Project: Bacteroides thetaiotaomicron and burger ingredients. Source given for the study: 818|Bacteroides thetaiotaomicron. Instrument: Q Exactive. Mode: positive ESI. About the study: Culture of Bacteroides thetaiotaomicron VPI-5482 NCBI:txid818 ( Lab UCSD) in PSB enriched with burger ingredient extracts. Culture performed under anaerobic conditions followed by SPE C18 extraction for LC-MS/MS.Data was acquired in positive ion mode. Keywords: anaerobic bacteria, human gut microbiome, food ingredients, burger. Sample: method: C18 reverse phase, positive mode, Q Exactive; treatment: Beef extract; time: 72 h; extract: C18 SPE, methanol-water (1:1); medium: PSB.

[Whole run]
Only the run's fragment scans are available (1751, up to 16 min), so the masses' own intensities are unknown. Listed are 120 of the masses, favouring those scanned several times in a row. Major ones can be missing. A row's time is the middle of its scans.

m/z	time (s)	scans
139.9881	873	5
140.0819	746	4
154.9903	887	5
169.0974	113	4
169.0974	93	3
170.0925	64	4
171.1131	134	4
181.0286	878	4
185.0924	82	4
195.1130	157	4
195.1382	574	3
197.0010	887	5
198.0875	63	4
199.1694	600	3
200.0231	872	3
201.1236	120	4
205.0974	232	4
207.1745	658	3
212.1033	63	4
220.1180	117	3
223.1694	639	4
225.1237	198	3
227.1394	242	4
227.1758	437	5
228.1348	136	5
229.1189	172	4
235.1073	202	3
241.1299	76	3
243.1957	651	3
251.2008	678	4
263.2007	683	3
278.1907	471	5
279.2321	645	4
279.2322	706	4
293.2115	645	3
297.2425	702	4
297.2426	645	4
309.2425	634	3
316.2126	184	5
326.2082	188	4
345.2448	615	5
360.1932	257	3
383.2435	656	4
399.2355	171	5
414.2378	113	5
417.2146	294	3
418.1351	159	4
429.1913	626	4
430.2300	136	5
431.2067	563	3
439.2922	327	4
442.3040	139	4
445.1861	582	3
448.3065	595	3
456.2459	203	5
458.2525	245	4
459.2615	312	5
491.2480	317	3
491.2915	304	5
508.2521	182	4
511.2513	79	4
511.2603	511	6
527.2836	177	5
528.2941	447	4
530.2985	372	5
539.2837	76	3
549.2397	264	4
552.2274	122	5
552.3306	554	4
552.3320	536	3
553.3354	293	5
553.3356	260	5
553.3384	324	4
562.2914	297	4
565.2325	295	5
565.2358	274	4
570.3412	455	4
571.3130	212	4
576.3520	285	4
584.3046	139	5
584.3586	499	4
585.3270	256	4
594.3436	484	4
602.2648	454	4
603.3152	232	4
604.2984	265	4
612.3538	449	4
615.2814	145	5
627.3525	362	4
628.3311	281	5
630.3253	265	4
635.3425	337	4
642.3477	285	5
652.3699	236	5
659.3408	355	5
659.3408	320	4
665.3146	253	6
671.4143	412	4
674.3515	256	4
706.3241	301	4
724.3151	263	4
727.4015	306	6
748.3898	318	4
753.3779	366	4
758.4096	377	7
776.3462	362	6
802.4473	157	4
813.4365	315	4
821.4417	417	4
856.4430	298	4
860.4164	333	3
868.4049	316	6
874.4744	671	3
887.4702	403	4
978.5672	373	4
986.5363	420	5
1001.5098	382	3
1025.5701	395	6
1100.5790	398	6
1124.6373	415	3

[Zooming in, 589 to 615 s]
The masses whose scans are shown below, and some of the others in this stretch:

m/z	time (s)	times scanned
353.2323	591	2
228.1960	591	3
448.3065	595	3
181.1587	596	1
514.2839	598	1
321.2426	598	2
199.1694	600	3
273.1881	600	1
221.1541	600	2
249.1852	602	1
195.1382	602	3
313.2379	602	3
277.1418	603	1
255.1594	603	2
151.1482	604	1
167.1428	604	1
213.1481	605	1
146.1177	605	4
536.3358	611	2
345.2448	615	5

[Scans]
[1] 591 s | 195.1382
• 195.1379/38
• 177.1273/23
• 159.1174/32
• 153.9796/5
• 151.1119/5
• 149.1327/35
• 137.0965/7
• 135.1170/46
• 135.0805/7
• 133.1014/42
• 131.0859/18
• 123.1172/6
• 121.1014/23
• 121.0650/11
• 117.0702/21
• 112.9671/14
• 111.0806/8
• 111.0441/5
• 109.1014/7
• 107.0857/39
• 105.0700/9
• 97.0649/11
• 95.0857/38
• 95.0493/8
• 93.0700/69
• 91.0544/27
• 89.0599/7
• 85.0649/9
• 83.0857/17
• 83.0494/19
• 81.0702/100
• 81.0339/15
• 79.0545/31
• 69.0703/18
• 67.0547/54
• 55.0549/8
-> Ion formula C12H19O2+; adduct and structure open.
Peak formulas, by exact mass: 195.1379 = C12H19O2+ (precursor); 177.1273 = C12H17O+ (loss of H2O); 159.1174 = C12H15+ (loss of 2 H2O); 151.1119 = C10H15O+ (loss of C2H4O); 149.1327 = C11H17+ (loss of CH2O2); 137.0965 = C9H13O+ (loss of C3H6O); 135.1170 = C10H15+ (loss of C2H4O2); 135.0805 = C9H11O+ (loss of C3H8O); 133.1014 = C10H13+ (loss of C2H6O2); 131.0859 = C10H11+; 123.1172 = C9H15+ (loss of C3H4O2); 121.1014 = C9H13+ (loss of C3H6O2); 121.0650 = C8H9O+ (loss of C4H10O); 117.0702 = C9H9+; 111.0806 = C7H11O+ (loss of C5H8O); 111.0441 = C6H7O2+ (loss of C6H12); 109.1014 = C8H13+ (loss of C4H6O2); 107.0857 = C8H11+ (loss of C4H8O2); 105.0700 = C8H9+ (loss of C4H10O2); 97.0649 = C6H9O+ (loss of C6H10O); 95.0857 = C7H11+ (loss of C5H8O2); 95.0493 = C6H7O+ (loss of C6H12O); 93.0700 = C7H9+ (loss of C5H10O2); 91.0544 = C7H7+ (loss of C5H12O2); 85.0649 = C5H9O+ (loss of C7H10O); 83.0857 = C6H11+ (loss of C6H8O2); 83.0494 = C5H7O+ (loss of C7H12O); 81.0702 = C6H9+ (loss of C6H10O2); 81.0339 = C5H5O+ (loss of C7H14O); 79.0545 = C6H7+ (loss of C6H12O2); 69.0703 = C5H9+ (loss of C7H10O2); 67.0547 = C5H7+ (loss of C7H12O2); 55.0549 = C4H7+ (loss of C8H12O2)

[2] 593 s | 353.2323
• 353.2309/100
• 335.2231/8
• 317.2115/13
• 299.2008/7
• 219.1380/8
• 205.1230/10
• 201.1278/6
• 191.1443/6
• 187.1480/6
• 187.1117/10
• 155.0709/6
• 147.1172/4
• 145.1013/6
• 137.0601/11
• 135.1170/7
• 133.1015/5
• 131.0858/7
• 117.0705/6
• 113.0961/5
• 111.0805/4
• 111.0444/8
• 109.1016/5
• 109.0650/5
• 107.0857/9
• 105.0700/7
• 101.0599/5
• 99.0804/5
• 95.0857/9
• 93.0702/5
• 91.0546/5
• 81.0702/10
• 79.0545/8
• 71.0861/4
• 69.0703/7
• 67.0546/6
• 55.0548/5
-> Ion formula C20H33O5+; adduct and structure open.
Peak formulas, by exact mass: 353.2309 = C20H33O5+ (precursor); 335.2231 = C20H31O4+ (loss of H2O); 317.2115 = C20H29O3+ (loss of 2 H2O); 299.2008 = C20H27O2+ (loss of 3 H2O); 219.1380 = C14H19O2+ (loss of C6H14O3); 205.1230 = C13H17O2+ (loss of C7H16O3); 187.1480 = C14H19+ (loss of C6H14O5); 187.1117 = C13H15O+; 155.0709 = C8H11O3+ (loss of C12H22O2); 147.1172 = C11H15+; 145.1013 = C11H13+; 137.0601 = C8H9O2+; 135.1170 = C10H15+; 133.1015 = C10H13+; 131.0858 = C10H11+; 117.0705 = C9H9+; 113.0961 = C7H13O+; 111.0805 = C7H11O+; 111.0444 = C6H7O2+; 109.1016 = C8H13+; 109.0650 = C7H9O+; 107.0857 = C8H11+; 105.0700 = C8H9+; 101.0599 = C5H9O2+; 99.0804 = C6H11O+; 95.0857 = C7H11+; 93.0702 = C7H9+; 91.0546 = C7H7+; 81.0702 = C6H9+; 79.0545 = C6H7+; 71.0861 = C5H11+; 69.0703 = C5H9+; 67.0546 = C5H7+; 55.0548 = C4H7+

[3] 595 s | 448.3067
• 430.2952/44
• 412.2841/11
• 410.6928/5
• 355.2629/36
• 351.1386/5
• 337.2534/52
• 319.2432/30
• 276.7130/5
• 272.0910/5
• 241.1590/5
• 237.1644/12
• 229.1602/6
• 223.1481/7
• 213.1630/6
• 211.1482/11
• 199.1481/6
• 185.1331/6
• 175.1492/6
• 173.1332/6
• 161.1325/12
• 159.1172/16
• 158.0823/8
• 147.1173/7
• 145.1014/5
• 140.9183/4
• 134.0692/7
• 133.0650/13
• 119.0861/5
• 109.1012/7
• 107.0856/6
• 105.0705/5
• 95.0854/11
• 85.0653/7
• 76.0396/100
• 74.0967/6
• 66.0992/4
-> Ion formula C26H42NO5+; adduct and structure open. Likely class: Steroids and steroid derivatives.
Peak formulas, by exact mass: 430.2952 = C26H40NO4+ (loss of H2O); 412.2841 = C26H38NO3+ (loss of 2 H2O); 355.2629 = C24H35O2+ (loss of C2H7NO3); 337.2534 = C24H33O+; 319.2432 = C24H31+; 241.1590 = C17H21O+; 237.1644 = C18H21+; 223.1481 = C17H19+; 211.1482 = C16H19+; 199.1481 = C15H19+; 185.1331 = C14H17+; 175.1492 = C13H19+; 173.1332 = C13H17+; 161.1325 = C12H17+; 159.1172 = C12H15+; 158.0823 = C7H12NO3+; 147.1173 = C11H15+; 145.1014 = C11H13+; 133.0650 = C9H9O+; 119.0861 = C9H11+; 109.1012 = C8H13+; 107.0856 = C8H11+; 105.0705 = C8H9+; 95.0854 = C7H11+; 85.0653 = C5H9O+; 76.0396 = C2H6NO2+; 74.0967 = C4H12N+

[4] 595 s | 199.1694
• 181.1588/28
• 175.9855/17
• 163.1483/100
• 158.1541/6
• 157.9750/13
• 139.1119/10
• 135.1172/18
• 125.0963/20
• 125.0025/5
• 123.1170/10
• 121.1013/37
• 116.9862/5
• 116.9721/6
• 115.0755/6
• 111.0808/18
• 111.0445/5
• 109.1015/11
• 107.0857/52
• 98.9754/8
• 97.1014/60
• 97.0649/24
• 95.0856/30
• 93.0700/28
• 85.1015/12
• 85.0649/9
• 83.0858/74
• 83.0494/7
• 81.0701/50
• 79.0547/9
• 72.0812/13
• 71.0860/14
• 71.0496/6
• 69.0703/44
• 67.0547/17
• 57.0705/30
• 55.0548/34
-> Ion formula C12H23O2+; adduct and structure open.
Ranked candidates: 5-Dodecanolide, CCCCCCCC1CCCC(=O)O1 as [M+H]+ 9%; 3-hydroxylauric acid, CCCCCCCCCC(O)CC(=O)O as [M+H-H2O]+ 6%; 12-Hydroxy lauric acid, O=C(O)CCCCCCCCCCCO as [M+H-H2O]+ 4%; none of these 81%
Peak formulas, by exact mass: 181.1588 = C12H21O+ (loss of H2O); 163.1483 = C12H19+ (loss of 2 H2O); 139.1119 = C9H15O+ (loss of C3H8O); 135.1172 = C10H15+; 125.0963 = C8H13O+ (loss of C4H10O); 123.1170 = C9H15+ (loss of C3H8O2); 121.1013 = C9H13+; 115.0755 = C6H11O2+ (loss of C6H12); 111.0808 = C7H11O+ (loss of C5H12O); 109.1015 = C8H13+ (loss of C4H10O2); 107.0857 = C8H11+; 97.1014 = C7H13+ (loss of C5H10O2); 97.0649 = C6H9O+ (loss of C6H14O); 95.0856 = C7H11+ (loss of C5H12O2); 93.0700 = C7H9+; 85.1015 = C6H13+ (loss of C6H10O2); 85.0649 = C5H9O+ (loss of C7H14O); 83.0858 = C6H11+ (loss of C6H12O2); 83.0494 = C5H7O+ (loss of C7H16O); 81.0701 = C6H9+ (loss of C6H14O2); 79.0547 = C6H7+; 71.0860 = C5H11+ (loss of C7H12O2); 71.0496 = C4H7O+ (loss of C8H16O); 69.0703 = C5H9+ (loss of C7H14O2); 67.0547 = C5H7+ (loss of C7H16O2); 57.0705 = C4H9+ (loss of C8H14O2); 55.0548 = C4H7+ (loss of C8H16O2)

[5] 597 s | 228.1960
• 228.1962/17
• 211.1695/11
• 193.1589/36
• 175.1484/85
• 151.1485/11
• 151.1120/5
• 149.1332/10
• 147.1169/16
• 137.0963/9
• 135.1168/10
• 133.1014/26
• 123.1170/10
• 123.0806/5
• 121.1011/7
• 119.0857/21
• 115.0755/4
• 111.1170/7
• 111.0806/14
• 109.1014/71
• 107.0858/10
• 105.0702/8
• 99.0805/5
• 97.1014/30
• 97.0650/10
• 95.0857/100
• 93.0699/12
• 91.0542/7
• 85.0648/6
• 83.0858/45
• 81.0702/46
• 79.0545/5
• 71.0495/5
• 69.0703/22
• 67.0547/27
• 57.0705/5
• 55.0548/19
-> Ion formula C13H26NO2+; adduct and structure open. Likely class: Fatty Acyls.
Peak formulas, by exact mass: 228.1962 = C13H26NO2+ (precursor); 211.1695 = C13H23O2+ (loss of NH3); 193.1589 = C13H21O+ (loss of H2O + NH3); 175.1484 = C13H19+ (loss of 2 H2O + NH3); 151.1485 = C11H19+ (loss of C2H7NO2); 151.1120 = C10H15O+; 149.1332 = C11H17+; 147.1169 = C11H15+; 135.1168 = C10H15+; 133.1014 = C10H13+; 123.1170 = C9H15+ (loss of C4H11NO2); 123.0806 = C8H11O+; 121.1011 = C9H13+; 119.0857 = C9H11+; 115.0755 = C6H11O2+ (loss of C7H15N); 111.1170 = C8H15+ (loss of C5H11NO2); 111.0806 = C7H11O+ (loss of C6H15NO); 109.1014 = C8H13+ (loss of C5H13NO2); 107.0858 = C8H11+; 105.0702 = C8H9+; 99.0805 = C6H11O+ (loss of C7H15NO); 97.1014 = C7H13+ (loss of C6H13NO2); 97.0650 = C6H9O+ (loss of C7H17NO); 95.0857 = C7H11+ (loss of C6H15NO2); 93.0699 = C7H9+; 91.0542 = C7H7+; 85.0648 = C5H9O+ (loss of C8H17NO); 83.0858 = C6H11+ (loss of C7H15NO2); 81.0702 = C6H9+ (loss of C7H17NO2); 79.0545 = C6H7+; 71.0495 = C4H7O+ (loss of C9H19NO); 69.0703 = C5H9+ (loss of C8H17NO2); 67.0547 = C5H7+ (loss of C8H19NO2); 57.0705 = C4H9+ (loss of C9H17NO2); 55.0548 = C4H7+ (loss of C9H19NO2)

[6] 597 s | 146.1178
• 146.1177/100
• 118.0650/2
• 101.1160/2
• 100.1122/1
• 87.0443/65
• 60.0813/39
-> Ion formula C7H16NO2+; adduct and structure open.
Peak formulas, by exact mass: 146.1177 = C7H16NO2+ (precursor); 87.0443 = C4H7O2+ (loss of C3H9N); 60.0813 = C3H10N+ (loss of C4H6O2)

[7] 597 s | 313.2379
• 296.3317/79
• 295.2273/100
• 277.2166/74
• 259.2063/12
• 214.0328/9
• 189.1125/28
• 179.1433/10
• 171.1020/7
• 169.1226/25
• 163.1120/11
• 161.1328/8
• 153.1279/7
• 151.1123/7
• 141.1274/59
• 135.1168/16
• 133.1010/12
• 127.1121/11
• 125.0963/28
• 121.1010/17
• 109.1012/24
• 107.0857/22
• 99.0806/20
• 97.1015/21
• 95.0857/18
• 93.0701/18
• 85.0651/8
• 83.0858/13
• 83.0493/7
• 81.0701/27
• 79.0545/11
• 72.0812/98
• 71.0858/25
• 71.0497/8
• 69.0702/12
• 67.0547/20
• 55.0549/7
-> Ion formula C18H33O4+; adduct and structure open.
Peak formulas, by exact mass: 295.2273 = C18H31O3+ (loss of H2O); 277.2166 = C18H29O2+ (loss of 2 H2O); 259.2063 = C18H27O+ (loss of 3 H2O); 189.1125 = C9H17O4+ (loss of C9H16); 179.1433 = C12H19O+ (loss of C6H14O3); 171.1020 = C9H15O3+ (loss of C9H18O); 169.1226 = C10H17O2+ (loss of C8H16O2); 163.1120 = C11H15O+; 161.1328 = C12H17+; 153.1279 = C10H17O+ (loss of C8H16O3); 151.1123 = C10H15O+ (loss of C8H18O3); 141.1274 = C9H17O+ (loss of C9H16O3); 135.1168 = C10H15+ (loss of C8H18O4); 133.1010 = C10H13+; 127.1121 = C8H15O+ (loss of C10H18O3); 125.0963 = C8H13O+ (loss of C10H20O3); 121.1010 = C9H13+ (loss of C9H20O4); 109.1012 = C8H13+; 107.0857 = C8H11+; 99.0806 = C6H11O+; 97.1015 = C7H13+; 95.0857 = C7H11+; 93.0701 = C7H9+; 85.0651 = C5H9O+; 83.0858 = C6H11+; 83.0493 = C5H7O+; 81.0701 = C6H9+; 79.0545 = C6H7+; 71.0858 = C5H11+; 71.0497 = C4H7O+; 69.0702 = C5H9+; 67.0547 = C5H7+; 55.0549 = C4H7+

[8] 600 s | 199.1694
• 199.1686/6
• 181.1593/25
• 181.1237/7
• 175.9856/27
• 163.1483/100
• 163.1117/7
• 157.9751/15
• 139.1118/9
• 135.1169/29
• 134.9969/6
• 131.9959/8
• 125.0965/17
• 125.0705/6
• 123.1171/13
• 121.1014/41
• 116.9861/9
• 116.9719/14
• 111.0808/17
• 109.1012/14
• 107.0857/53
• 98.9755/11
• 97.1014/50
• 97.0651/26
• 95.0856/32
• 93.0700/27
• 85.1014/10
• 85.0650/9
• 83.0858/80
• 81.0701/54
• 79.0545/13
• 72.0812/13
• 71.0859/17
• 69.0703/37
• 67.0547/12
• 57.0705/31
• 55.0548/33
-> Ion formula C12H23O2+; adduct and structure open.
Ranked candidates: 5-Dodecanolide, CCCCCCCC1CCCC(=O)O1 as [M+H]+ 9%; 3-hydroxylauric acid, CCCCCCCCCC(O)CC(=O)O as [M+H-H2O]+ 6%; 12-Hydroxy lauric acid, O=C(O)CCCCCCCCCCCO as [M+H-H2O]+ 4%; none of these 81%
Peak formulas, by exact mass: 199.1686 = C12H23O2+ (precursor); 181.1593 = C12H21O+ (loss of H2O); 163.1483 = C12H19+ (loss of 2 H2O); 139.1118 = C9H15O+ (loss of C3H8O); 135.1169 = C10H15+; 125.0965 = C8H13O+ (loss of C4H10O); 123.1171 = C9H15+ (loss of C3H8O2); 121.1014 = C9H13+; 111.0808 = C7H11O+ (loss of C5H12O); 109.1012 = C8H13+ (loss of C4H10O2); 107.0857 = C8H11+; 97.1014 = C7H13+ (loss of C5H10O2); 97.0651 = C6H9O+ (loss of C6H14O); 95.0856 = C7H11+ (loss of C5H12O2); 93.0700 = C7H9+; 85.1014 = C6H13+ (loss of C6H10O2); 85.0650 = C5H9O+ (loss of C7H14O); 83.0858 = C6H11+ (loss of C6H12O2); 81.0701 = C6H9+ (loss of C6H14O2); 79.0545 = C6H7+; 71.0859 = C5H11+ (loss of C7H12O2); 69.0703 = C5H9+ (loss of C7H14O2); 67.0547 = C5H7+ (loss of C7H16O2); 57.0705 = C4H9+ (loss of C8H14O2); 55.0548 = C4H7+ (loss of C8H16O2)

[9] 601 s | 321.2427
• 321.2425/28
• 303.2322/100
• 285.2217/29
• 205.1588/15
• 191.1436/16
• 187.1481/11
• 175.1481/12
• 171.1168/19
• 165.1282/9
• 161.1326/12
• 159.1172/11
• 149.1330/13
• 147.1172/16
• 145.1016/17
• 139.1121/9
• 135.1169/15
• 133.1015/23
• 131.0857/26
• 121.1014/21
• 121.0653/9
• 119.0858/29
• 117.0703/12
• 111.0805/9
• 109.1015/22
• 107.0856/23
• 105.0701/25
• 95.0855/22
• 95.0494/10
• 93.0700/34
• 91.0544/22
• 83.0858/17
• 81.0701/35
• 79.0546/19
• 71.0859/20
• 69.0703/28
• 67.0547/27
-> Ion C20H33O3+, likely [M+H]+ of C20H32O3; structure open.
Peak formulas, by exact mass: 321.2425 = C20H33O3+ (precursor); 303.2322 = C20H31O2+ (loss of H2O); 285.2217 = C20H29O+ (loss of 2 H2O); 205.1588 = C14H21O+ (loss of C6H12O2); 191.1436 = C13H19O+ (loss of C7H14O2); 187.1481 = C14H19+ (loss of C6H14O3); 175.1481 = C13H19+ (loss of C7H14O3); 171.1168 = C13H15+; 165.1282 = C11H17O+ (loss of C9H16O2); 161.1326 = C12H17+ (loss of C8H16O3); 159.1172 = C12H15+ (loss of C8H18O3); 149.1330 = C11H17+ (loss of C9H16O3); 147.1172 = C11H15+ (loss of C9H18O3); 145.1016 = C11H13+ (loss of C9H20O3); 139.1121 = C9H15O+ (loss of C11H18O2); 135.1169 = C10H15+ (loss of C10H18O3); 133.1015 = C10H13+ (loss of C10H20O3); 131.0857 = C10H11+ (loss of C10H22O3); 121.1014 = C9H13+; 121.0653 = C8H9O+; 119.0858 = C9H11+; 117.0703 = C9H9+; 111.0805 = C7H11O+; 109.1015 = C8H13+; 107.0856 = C8H11+; 105.0701 = C8H9+; 95.0855 = C7H11+; 95.0494 = C6H7O+; 93.0700 = C7H9+; 91.0544 = C7H7+; 83.0858 = C6H11+; 81.0701 = C6H9+; 79.0546 = C6H7+; 71.0859 = C5H11+; 69.0703 = C5H9+; 67.0547 = C5H7+

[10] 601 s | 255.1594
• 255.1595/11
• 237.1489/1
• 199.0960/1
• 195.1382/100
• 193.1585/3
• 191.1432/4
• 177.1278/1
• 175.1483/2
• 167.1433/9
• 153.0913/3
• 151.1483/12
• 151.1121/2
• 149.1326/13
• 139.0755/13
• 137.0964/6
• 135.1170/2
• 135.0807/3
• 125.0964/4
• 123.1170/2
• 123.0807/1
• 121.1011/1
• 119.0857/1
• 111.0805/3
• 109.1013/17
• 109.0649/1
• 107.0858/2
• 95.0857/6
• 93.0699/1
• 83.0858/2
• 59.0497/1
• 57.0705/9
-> Ion formula C14H23O4+; adduct and structure open.
Peak formulas, by exact mass: 255.1595 = C14H23O4+ (precursor); 195.1382 = C12H19O2+ (loss of C2H4O2); 167.1433 = C11H19O+ (loss of C3H4O3); 151.1483 = C11H19+ (loss of C3H4O4); 149.1326 = C11H17+ (loss of C3H6O4); 139.0755 = C8H11O2+ (loss of C6H12O2); 137.0964 = C9H13O+ (loss of C5H10O3); 125.0964 = C8H13O+ (loss of C6H10O3); 109.1013 = C8H13+ (loss of C6H10O4); 95.0857 = C7H11+ (loss of C7H12O4); 57.0705 = C4H9+ (loss of C10H14O4)

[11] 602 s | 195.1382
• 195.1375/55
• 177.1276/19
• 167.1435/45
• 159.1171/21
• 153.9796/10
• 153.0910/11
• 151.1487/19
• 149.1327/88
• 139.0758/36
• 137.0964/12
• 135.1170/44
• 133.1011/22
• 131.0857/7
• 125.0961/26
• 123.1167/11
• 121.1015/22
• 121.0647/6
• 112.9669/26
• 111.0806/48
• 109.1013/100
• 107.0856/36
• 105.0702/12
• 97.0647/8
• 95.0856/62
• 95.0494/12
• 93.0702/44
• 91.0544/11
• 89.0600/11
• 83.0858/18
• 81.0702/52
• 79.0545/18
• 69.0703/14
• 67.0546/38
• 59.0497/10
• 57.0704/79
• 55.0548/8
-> Ion formula C12H19O2+; adduct and structure open.
Peak formulas, by exact mass: 195.1375 = C12H19O2+ (precursor); 177.1276 = C12H17O+ (loss of H2O); 167.1435 = C11H19O+ (loss of CO); 159.1171 = C12H15+ (loss of 2 H2O); 153.0910 = C9H13O2+ (loss of C3H6); 151.1487 = C11H19+ (loss of CO2); 149.1327 = C11H17+ (loss of CH2O2); 139.0758 = C8H11O2+ (loss of C4H8); 137.0964 = C9H13O+ (loss of C3H6O); 135.1170 = C10H15+ (loss of C2H4O2); 133.1011 = C10H13+ (loss of C2H6O2); 131.0857 = C10H11+; 125.0961 = C8H13O+ (loss of C4H6O); 123.1167 = C9H15+ (loss of C3H4O2); 121.1015 = C9H13+ (loss of C3H6O2); 121.0647 = C8H9O+ (loss of C4H10O); 111.0806 = C7H11O+ (loss of C5H8O); 109.1013 = C8H13+ (loss of C4H6O2); 107.0856 = C8H11+ (loss of C4H8O2); 105.0702 = C8H9+ (loss of C4H10O2); 97.0647 = C6H9O+ (loss of C6H10O); 95.0856 = C7H11+ (loss of C5H8O2); 95.0494 = C6H7O+ (loss of C6H12O); 93.0702 = C7H9+ (loss of C5H10O2); 91.0544 = C7H7+ (loss of C5H12O2); 83.0858 = C6H11+ (loss of C6H8O2); 81.0702 = C6H9+ (loss of C6H10O2); 79.0545 = C6H7+ (loss of C6H12O2); 69.0703 = C5H9+ (loss of C7H10O2); 67.0546 = C5H7+ (loss of C7H12O2); 59.0497 = C3H7O+ (loss of C9H12O); 57.0704 = C4H9+ (loss of C8H10O2); 55.0548 = C4H7+ (loss of C8H12O2)

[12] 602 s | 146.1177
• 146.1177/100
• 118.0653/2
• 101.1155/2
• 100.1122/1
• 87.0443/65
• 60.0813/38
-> Ion formula C7H16NO2+; adduct and structure open.
Peak formulas, by exact mass: 146.1177 = C7H16NO2+ (precursor); 87.0443 = C4H7O2+ (loss of C3H9N); 60.0813 = C3H10N+ (loss of C4H6O2)

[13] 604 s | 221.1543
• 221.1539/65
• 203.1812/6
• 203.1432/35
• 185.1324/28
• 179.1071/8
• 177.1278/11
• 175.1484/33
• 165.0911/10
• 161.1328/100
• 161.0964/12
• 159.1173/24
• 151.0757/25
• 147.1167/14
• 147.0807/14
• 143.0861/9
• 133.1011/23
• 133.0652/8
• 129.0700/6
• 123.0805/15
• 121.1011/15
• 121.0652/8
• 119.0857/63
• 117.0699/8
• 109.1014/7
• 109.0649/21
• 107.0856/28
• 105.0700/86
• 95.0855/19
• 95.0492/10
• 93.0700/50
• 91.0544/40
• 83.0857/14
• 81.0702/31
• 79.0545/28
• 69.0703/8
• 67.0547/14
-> Ion formula C14H21O2+; adduct and structure open.
Peak formulas, by exact mass: 221.1539 = C14H21O2+ (precursor); 203.1432 = C14H19O+ (loss of H2O); 185.1324 = C14H17+ (loss of 2 H2O); 179.1071 = C11H15O2+ (loss of C3H6); 177.1278 = C12H17O+ (loss of C2H4O); 175.1484 = C13H19+ (loss of CH2O2); 165.0911 = C10H13O2+ (loss of C4H8); 161.1328 = C12H17+ (loss of C2H4O2); 161.0964 = C11H13O+ (loss of C3H8O); 159.1173 = C12H15+ (loss of C2H6O2); 151.0757 = C9H11O2+ (loss of C5H10); 147.1167 = C11H15+ (loss of C3H6O2); 147.0807 = C10H11O+ (loss of C4H10O); 143.0861 = C11H11+; 133.1011 = C10H13+ (loss of C4H8O2); 133.0652 = C9H9O+ (loss of C5H12O); 123.0805 = C8H11O+ (loss of C6H10O); 121.1011 = C9H13+ (loss of C5H8O2); 121.0652 = C8H9O+ (loss of C6H12O); 119.0857 = C9H11+ (loss of C5H10O2); 117.0699 = C9H9+ (loss of C5H12O2); 109.1014 = C8H13+ (loss of C6H8O2); 109.0649 = C7H9O+ (loss of C7H12O); 107.0856 = C8H11+ (loss of C6H10O2); 105.0700 = C8H9+ (loss of C6H12O2); 95.0855 = C7H11+ (loss of C7H10O2); 95.0492 = C6H7O+ (loss of C8H14O); 93.0700 = C7H9+ (loss of C7H12O2); 91.0544 = C7H7+ (loss of C7H14O2); 83.0857 = C6H11+ (loss of C8H10O2); 81.0702 = C6H9+ (loss of C8H12O2); 79.0545 = C6H7+ (loss of C8H14O2); 69.0703 = C5H9+ (loss of C9H12O2); 67.0547 = C5H7+ (loss of C9H14O2)

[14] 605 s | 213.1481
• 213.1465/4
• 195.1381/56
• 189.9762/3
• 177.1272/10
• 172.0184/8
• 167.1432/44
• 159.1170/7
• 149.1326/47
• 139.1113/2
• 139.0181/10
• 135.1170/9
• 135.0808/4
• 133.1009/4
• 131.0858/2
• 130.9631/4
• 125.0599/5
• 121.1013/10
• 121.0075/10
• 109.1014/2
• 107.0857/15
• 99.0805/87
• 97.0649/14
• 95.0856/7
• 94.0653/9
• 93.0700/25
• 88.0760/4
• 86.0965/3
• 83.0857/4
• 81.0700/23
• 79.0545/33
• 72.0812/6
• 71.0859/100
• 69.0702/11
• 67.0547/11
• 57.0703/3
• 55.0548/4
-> Ion formula C12H21O3+; adduct and structure open.
Peak formulas, by exact mass: 213.1465 = C12H21O3+ (precursor); 195.1381 = C12H19O2+ (loss of H2O); 177.1272 = C12H17O+ (loss of 2 H2O); 167.1432 = C11H19O+ (loss of CH2O2); 159.1170 = C12H15+ (loss of 3 H2O); 149.1326 = C11H17+ (loss of CH2O2 + H2O); 135.1170 = C10H15+ (loss of C2H6O3); 125.0599 = C7H9O2+ (loss of C5H12O); 121.1013 = C9H13+ (loss of C3H8O3); 107.0857 = C8H11+ (loss of C4H10O3); 99.0805 = C6H11O+ (loss of C6H10O2); 97.0649 = C6H9O+ (loss of C6H12O2); 95.0856 = C7H11+ (loss of C5H10O3); 93.0700 = C7H9+ (loss of C5H12O3); 83.0857 = C6H11+ (loss of C6H10O3); 81.0700 = C6H9+ (loss of C6H12O3); 79.0545 = C6H7+ (loss of C6H14O3); 71.0859 = C5H11+ (loss of C7H10O3); 69.0702 = C5H9+ (loss of C7H12O3); 67.0547 = C5H7+ (loss of C7H14O3)

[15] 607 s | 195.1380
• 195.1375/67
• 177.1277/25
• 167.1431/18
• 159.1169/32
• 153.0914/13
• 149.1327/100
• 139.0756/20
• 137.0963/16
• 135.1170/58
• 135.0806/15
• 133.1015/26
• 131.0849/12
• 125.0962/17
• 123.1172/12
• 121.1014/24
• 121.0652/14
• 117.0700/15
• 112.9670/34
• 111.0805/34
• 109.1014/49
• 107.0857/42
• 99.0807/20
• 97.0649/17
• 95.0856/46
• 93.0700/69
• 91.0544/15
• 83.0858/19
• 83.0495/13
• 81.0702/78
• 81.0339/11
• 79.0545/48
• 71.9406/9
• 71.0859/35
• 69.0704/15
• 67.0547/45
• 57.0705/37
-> Ion formula C12H19O2+; adduct and structure open.
Peak formulas, by exact mass: 195.1375 = C12H19O2+ (precursor); 177.1277 = C12H17O+ (loss of H2O); 167.1431 = C11H19O+ (loss of CO); 159.1169 = C12H15+ (loss of 2 H2O); 153.0914 = C9H13O2+ (loss of C3H6); 149.1327 = C11H17+ (loss of CH2O2); 139.0756 = C8H11O2+ (loss of C4H8); 137.0963 = C9H13O+ (loss of C3H6O); 135.1170 = C10H15+ (loss of C2H4O2); 135.0806 = C9H11O+ (loss of C3H8O); 133.1015 = C10H13+ (loss of C2H6O2); 131.0849 = C10H11+; 125.0962 = C8H13O+ (loss of C4H6O); 123.1172 = C9H15+ (loss of C3H4O2); 121.1014 = C9H13+ (loss of C3H6O2); 121.0652 = C8H9O+ (loss of C4H10O); 117.0700 = C9H9+; 111.0805 = C7H11O+ (loss of C5H8O); 109.1014 = C8H13+ (loss of C4H6O2); 107.0857 = C8H11+ (loss of C4H8O2); 99.0807 = C6H11O+ (loss of C6H8O); 97.0649 = C6H9O+ (loss of C6H10O); 95.0856 = C7H11+ (loss of C5H8O2); 93.0700 = C7H9+ (loss of C5H10O2); 91.0544 = C7H7+ (loss of C5H12O2); 83.0858 = C6H11+ (loss of C6H8O2); 83.0495 = C5H7O+ (loss of C7H12O); 81.0702 = C6H9+ (loss of C6H10O2); 81.0339 = C5H5O+ (loss of C7H14O); 79.0545 = C6H7+ (loss of C6H12O2); 71.0859 = C5H11+ (loss of C7H8O2); 69.0704 = C5H9+ (loss of C7H10O2); 67.0547 = C5H7+ (loss of C7H12O2); 57.0705 = C4H9+ (loss of C8H10O2)

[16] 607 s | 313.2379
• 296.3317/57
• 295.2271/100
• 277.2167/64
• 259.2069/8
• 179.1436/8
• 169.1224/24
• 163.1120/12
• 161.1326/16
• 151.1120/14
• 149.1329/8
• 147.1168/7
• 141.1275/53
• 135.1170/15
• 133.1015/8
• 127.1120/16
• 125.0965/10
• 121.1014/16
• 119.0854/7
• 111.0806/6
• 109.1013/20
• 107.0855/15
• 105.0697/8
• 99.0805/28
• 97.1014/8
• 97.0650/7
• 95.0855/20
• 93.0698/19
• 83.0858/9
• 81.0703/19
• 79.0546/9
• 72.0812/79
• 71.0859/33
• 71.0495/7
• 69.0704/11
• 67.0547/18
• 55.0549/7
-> Ion formula C18H33O4+; adduct and structure open.
Peak formulas, by exact mass: 295.2271 = C18H31O3+ (loss of H2O); 277.2167 = C18H29O2+ (loss of 2 H2O); 259.2069 = C18H27O+ (loss of 3 H2O); 179.1436 = C12H19O+ (loss of C6H14O3); 169.1224 = C10H17O2+ (loss of C8H16O2); 163.1120 = C11H15O+; 161.1326 = C12H17+; 151.1120 = C10H15O+ (loss of C8H18O3); 149.1329 = C11H17+ (loss of C7H16O4); 147.1168 = C11H15+; 141.1275 = C9H17O+ (loss of C9H16O3); 135.1170 = C10H15+ (loss of C8H18O4); 133.1015 = C10H13+; 127.1120 = C8H15O+ (loss of C10H18O3); 125.0965 = C8H13O+ (loss of C10H20O3); 121.1014 = C9H13+ (loss of C9H20O4); 119.0854 = C9H11+; 111.0806 = C7H11O+; 109.1013 = C8H13+; 107.0855 = C8H11+; 105.0697 = C8H9+; 99.0805 = C6H11O+; 97.1014 = C7H13+; 97.0650 = C6H9O+; 95.0855 = C7H11+; 93.0698 = C7H9+; 83.0858 = C6H11+; 81.0703 = C6H9+; 79.0546 = C6H7+; 71.0859 = C5H11+; 71.0495 = C4H7O+; 69.0704 = C5H9+; 67.0547 = C5H7+; 55.0549 = C4H7+

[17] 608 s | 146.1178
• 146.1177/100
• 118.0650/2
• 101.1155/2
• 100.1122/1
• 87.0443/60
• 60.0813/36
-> Ion formula C7H16NO2+; adduct and structure open.
Peak formulas, by exact mass: 146.1177 = C7H16NO2+ (precursor); 87.0443 = C4H7O2+ (loss of C3H9N); 60.0813 = C3H10N+ (loss of C4H6O2)

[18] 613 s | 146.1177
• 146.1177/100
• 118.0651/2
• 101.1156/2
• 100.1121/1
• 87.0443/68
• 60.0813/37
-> Ion formula C7H16NO2+; adduct and structure open.
Peak formulas, by exact mass: 146.1177 = C7H16NO2+ (precursor); 87.0443 = C4H7O2+ (loss of C3H9N); 60.0813 = C3H10N+ (loss of C4H6O2)

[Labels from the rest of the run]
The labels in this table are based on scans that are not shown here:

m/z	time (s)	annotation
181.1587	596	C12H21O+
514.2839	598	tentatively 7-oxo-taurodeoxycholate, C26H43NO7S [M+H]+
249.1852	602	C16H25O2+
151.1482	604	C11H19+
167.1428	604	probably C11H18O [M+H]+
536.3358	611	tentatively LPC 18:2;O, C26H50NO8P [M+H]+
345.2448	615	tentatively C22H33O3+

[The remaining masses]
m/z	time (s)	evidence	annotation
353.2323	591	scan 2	C20H33O5+
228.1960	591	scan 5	C13H26NO2+
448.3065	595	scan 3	C26H42NO5+
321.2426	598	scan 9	probably C20H32O3 [M+H]+
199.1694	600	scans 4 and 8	C12H23O2+
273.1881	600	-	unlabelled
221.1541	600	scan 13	C14H21O2+
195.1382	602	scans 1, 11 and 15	C12H19O2+
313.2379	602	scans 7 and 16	C18H33O4+
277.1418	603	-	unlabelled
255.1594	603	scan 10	C14H23O4+
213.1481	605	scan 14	C12H21O3+
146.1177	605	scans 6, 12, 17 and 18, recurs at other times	C7H16NO2+ (perhaps background, or a peak's tail)